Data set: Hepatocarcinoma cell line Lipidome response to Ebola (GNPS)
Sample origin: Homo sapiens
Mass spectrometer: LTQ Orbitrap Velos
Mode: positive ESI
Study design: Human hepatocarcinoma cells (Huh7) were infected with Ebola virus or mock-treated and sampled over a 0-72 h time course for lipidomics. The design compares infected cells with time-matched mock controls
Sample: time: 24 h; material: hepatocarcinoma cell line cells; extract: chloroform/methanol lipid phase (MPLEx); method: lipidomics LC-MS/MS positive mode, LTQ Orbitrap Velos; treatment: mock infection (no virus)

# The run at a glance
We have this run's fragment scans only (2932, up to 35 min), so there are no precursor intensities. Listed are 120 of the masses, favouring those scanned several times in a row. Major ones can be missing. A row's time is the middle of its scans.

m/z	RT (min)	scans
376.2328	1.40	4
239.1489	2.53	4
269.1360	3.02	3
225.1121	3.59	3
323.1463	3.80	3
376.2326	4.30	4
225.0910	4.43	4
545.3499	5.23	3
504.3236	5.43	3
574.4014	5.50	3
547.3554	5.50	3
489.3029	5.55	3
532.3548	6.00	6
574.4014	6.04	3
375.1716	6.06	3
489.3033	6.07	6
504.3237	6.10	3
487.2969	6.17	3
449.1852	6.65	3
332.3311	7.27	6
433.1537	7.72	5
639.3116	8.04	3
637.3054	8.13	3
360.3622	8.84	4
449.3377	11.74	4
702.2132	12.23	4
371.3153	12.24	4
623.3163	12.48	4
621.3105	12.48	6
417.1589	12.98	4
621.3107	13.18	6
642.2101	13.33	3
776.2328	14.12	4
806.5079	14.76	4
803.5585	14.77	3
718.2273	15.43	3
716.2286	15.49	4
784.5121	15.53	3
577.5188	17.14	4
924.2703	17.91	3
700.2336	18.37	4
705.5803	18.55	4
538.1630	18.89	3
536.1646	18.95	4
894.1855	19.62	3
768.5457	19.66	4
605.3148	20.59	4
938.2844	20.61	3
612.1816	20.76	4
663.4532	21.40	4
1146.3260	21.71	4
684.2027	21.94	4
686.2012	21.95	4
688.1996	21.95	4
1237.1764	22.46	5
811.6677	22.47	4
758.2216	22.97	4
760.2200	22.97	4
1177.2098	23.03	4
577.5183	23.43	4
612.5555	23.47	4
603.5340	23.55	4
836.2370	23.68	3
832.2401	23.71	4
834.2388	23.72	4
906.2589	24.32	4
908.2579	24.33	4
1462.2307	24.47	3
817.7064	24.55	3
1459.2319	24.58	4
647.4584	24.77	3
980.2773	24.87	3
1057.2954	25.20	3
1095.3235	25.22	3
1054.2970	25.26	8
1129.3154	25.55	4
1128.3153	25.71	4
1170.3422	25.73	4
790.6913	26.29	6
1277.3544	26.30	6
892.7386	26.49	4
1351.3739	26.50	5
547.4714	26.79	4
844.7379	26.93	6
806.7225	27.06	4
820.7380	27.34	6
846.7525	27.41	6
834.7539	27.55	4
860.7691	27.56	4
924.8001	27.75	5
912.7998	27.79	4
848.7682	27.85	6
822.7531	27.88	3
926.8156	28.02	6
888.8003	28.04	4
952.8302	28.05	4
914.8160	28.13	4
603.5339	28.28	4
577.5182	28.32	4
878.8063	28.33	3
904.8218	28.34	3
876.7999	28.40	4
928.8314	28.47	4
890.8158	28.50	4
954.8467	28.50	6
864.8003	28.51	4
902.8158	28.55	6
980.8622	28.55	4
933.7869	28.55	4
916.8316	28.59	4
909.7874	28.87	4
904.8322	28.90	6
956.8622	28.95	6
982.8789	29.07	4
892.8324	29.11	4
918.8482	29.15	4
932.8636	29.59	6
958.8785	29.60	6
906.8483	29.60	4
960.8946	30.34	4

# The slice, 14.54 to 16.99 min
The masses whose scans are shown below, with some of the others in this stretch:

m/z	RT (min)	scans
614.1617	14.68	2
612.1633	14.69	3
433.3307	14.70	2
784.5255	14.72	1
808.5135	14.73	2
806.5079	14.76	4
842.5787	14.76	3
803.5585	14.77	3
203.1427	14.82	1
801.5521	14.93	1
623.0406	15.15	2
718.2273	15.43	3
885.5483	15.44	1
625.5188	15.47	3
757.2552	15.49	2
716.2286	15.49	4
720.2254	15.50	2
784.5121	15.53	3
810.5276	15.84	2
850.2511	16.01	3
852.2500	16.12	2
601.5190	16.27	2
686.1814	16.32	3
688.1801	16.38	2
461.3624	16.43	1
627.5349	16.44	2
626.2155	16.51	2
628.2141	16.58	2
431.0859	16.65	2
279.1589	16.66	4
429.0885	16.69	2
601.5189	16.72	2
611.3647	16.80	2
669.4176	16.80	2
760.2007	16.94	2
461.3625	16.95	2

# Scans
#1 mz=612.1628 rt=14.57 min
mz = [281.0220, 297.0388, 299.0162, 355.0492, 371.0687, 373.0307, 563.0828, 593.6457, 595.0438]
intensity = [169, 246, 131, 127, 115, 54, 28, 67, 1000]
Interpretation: Reads as siloxane background ion. A better scan would help confirm this. (p = 0.93)

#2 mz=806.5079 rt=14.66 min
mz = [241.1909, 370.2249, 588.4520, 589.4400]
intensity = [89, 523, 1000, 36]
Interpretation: Likely formula C48H69N3O6 ([M+Na]+, ion C48H69N3NaO6+). A better scan would help confirm this. (p = 0.75).
Peaks: 241.1909 C13H25N2O2+; 370.2249 C23H29N3Na+

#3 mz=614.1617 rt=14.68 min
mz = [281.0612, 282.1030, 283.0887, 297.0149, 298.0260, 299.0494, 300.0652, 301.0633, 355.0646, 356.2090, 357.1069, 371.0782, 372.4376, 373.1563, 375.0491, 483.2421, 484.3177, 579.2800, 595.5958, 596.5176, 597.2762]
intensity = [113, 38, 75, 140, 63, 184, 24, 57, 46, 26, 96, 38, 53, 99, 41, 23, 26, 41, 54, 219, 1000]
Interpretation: Reads as siloxane background ion. A better scan would help confirm this. (p = 0.93)

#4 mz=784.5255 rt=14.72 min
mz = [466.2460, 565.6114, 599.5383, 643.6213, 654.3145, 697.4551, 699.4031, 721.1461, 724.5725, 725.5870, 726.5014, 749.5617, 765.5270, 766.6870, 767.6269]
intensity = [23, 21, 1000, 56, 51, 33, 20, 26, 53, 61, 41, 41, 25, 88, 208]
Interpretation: Comes out with scan 2, and together they fit one molecule, C48H69N3O6, as [M+Na]+ there and [M+H]+ here. The ion is then C48H70N3O6+.

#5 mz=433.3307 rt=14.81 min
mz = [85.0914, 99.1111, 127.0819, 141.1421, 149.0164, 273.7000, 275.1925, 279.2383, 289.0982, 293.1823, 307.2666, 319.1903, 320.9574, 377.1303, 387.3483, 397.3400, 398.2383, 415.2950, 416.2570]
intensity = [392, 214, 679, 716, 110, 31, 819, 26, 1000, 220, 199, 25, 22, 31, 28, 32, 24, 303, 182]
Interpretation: Best ion formula, uncertain: C27H45O4+. A better scan would help confirm this. Some main peaks are unassigned, so the spectrum may be mixed.

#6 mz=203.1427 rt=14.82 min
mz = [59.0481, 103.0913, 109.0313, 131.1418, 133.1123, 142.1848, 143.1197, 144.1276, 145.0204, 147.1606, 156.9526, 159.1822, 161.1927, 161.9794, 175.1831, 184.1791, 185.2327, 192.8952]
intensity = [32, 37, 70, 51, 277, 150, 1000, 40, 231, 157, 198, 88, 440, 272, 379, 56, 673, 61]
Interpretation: Best ion formula, uncertain: C14H19O+. A better scan would help confirm this. Some main peaks are unassigned, so the spectrum may be mixed.

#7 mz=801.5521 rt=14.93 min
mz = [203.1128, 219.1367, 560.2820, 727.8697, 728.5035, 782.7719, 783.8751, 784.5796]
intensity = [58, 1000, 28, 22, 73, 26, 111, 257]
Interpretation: Likely formula C48H69N3O6 ([M+NH4]+, ion C48H73N4O6+). Another ion of the same compound would help confirm this. (p = 0.75).
Peaks: 219.1367 C12H17N3O+•

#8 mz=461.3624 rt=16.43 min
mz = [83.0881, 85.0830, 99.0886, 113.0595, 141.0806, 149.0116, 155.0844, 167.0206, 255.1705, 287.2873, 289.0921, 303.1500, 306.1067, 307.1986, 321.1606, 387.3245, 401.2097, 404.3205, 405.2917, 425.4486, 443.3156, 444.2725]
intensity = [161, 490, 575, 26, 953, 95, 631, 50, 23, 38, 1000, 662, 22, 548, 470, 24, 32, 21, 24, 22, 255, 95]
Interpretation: The ion is C29H49O4+. A better scan would help confirm this. Some main peaks are unassigned, so the spectrum may be mixed.

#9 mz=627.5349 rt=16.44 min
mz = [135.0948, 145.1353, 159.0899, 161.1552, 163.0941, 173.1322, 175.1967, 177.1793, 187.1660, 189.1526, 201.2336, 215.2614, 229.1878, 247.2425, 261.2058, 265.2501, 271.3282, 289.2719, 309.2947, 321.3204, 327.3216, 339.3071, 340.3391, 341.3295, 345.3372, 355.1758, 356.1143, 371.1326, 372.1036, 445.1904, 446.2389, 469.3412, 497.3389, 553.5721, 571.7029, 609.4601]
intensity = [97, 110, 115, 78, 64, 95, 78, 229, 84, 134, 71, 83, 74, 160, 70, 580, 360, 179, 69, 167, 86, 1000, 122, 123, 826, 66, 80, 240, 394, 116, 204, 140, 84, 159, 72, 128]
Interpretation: Best ion formula, uncertain: C41H71O4+. A better scan would help confirm this.

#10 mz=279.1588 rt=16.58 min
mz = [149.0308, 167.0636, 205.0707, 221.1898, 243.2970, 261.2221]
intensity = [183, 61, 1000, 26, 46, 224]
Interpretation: The ion is C16H23O4+. A better scan would help confirm this. Some main peaks are unassigned, so the spectrum may be mixed.

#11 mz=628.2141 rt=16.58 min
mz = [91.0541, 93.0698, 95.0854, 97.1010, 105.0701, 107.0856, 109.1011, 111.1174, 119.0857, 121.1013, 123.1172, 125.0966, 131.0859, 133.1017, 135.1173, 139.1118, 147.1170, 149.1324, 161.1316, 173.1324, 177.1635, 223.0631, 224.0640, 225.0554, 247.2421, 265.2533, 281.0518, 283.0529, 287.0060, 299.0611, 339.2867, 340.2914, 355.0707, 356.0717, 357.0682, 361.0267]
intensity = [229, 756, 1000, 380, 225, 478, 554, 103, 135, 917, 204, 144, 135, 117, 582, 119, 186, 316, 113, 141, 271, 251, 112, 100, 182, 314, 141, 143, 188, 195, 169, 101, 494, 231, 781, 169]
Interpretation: Fragments with one fitting formula: 173.1324 C13H17+, 149.1324 C11H17+, 147.1170 C11H15+, 139.1118 C9H15O+, 135.1173 C10H15+, 133.1017 C10H13+, 131.0859 C10H11+, 125.0966 C8H13O+, 123.1172 C9H15+, 121.1013 C9H13+, 119.0857 C9H11+, 111.1174 C8H15+, 109.1011 C8H13+, 107.0856 C8H11+, 105.0701 C8H9+, 97.1010 C7H13+, 95.0854 C7H11+, 93.0698 C7H9+, 91.0541 C7H7+. No confident formula. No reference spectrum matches.

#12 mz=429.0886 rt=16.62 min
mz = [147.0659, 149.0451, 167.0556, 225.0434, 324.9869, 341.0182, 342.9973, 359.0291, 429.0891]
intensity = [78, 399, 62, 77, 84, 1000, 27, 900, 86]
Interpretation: Reads as siloxane background ion. (p = 0.95)

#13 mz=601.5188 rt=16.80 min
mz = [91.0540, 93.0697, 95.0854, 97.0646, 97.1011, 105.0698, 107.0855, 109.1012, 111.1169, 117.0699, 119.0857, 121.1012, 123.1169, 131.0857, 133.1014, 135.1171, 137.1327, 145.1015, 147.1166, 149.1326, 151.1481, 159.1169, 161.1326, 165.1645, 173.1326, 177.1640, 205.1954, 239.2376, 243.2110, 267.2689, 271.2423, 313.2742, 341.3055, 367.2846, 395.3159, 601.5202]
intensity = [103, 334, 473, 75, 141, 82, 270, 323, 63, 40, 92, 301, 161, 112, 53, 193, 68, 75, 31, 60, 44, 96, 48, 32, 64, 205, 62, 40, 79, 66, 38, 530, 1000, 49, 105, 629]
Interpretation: Best ion formula, uncertain: C39H69O4+.
Peaks: 91.0540 C7H7+; 93.0697 C7H9+; 95.0854 C7H11+; 97.0646 C6H9O+; 97.1011 C7H13+; 105.0698 C8H9+; 107.0855 C8H11+; 109.1012 C8H13+; 111.1169 C8H15+; 117.0699 C9H9+; 119.0857 C9H11+; 121.1012 C9H13+; 123.1169 C9H15+; 131.0857 C10H11+; 133.1014 C10H13+; 135.1171 C10H15+; 137.1327 C10H17+; 145.1015 C11H13+; 149.1326 C11H17+; 151.1481 C11H19+; 159.1169 C12H15+; 161.1326 C12H17+; 173.1326 C13H17+; 177.1640 C13H21+; 205.1954 C15H25+; 239.2376 C16H31O+; 243.2110 C18H27+; 267.2689 C18H35O+; 313.2742 C19H37O3+; 341.3055 C21H41O3+; 367.2846 C22H39O4+; 395.3159 C24H43O4+; 601.5202 C39H69O4+ precursor

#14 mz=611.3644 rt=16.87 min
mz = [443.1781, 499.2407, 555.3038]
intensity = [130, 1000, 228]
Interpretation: Best ion formula, uncertain: C40H52O3P+. (p = 0.66). Class: Benzene and substituted derivatives.
Peaks: 443.1781 C28H28O3P+ loss of C12H24; 499.2407 C32H36O3P+ loss of C8H16; 555.3038 C36H44O3P+ loss of C4H8
Ranked candidates for C40H51O3P [M+H]+: 0.10 CC(C)(C)c1ccc(OP(Oc2ccc(-c3ccccc3)cc2)Oc2ccc(C(C)(C)C)cc2C(C)(C)C)c(C(C)(C)C)c1 (in silico); 0.90 none of these

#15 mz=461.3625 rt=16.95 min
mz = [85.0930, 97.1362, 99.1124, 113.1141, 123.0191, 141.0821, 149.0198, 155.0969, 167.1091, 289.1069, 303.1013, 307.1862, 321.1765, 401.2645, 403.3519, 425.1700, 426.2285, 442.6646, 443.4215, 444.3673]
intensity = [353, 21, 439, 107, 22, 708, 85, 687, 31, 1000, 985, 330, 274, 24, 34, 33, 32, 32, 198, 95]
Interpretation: Best ion formula, uncertain: C29H49O4+. A better scan would help confirm this. Some main peaks are unassigned, so the spectrum may be mixed.

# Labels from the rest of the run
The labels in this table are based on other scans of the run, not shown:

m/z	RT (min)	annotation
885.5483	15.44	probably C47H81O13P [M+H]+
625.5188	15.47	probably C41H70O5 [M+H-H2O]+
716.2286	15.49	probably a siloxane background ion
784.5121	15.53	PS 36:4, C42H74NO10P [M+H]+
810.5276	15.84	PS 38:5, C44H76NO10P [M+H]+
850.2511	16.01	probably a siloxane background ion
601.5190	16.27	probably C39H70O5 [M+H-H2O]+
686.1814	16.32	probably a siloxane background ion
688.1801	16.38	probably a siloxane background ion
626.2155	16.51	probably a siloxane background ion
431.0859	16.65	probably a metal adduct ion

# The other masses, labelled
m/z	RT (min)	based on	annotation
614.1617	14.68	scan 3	probably a siloxane background ion
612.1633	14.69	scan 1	probably a siloxane background ion
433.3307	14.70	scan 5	tentatively C27H45O4+ (the spectrum may be mixed)
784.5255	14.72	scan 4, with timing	probably [M+H]+ of the molecule that gives 806.5079 (C48H69N3O6)
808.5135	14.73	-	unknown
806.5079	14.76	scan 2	probably C48H69N3O6 [M+Na]+
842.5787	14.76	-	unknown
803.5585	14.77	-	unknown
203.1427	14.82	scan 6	tentatively C14H19O+ (the spectrum may be mixed)
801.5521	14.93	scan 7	probably C48H69N3O6 [M+NH4]+
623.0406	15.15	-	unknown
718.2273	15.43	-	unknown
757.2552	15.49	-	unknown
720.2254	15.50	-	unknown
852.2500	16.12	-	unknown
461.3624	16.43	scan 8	probably C29H49O4+ (the spectrum may be mixed)
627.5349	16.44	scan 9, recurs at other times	tentatively C41H71O4+ (perhaps background, or a peak's tail)
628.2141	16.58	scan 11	unknown
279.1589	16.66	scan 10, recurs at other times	probably C16H23O4+ (the spectrum may be mixed) (perhaps background, or a peak's tail)
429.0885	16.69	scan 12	probably a siloxane background ion
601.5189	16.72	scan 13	tentatively C39H69O4+
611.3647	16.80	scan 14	tentatively C40H52O3P+
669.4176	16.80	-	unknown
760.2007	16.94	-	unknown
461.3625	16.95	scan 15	tentatively C29H49O4+ (the spectrum may be mixed)

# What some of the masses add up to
- At 14.76 min, 2 masses probably come from one molecule, C48H69N3O6: 806.5079 [M+Na]+ and 784.5255 [M+H]+.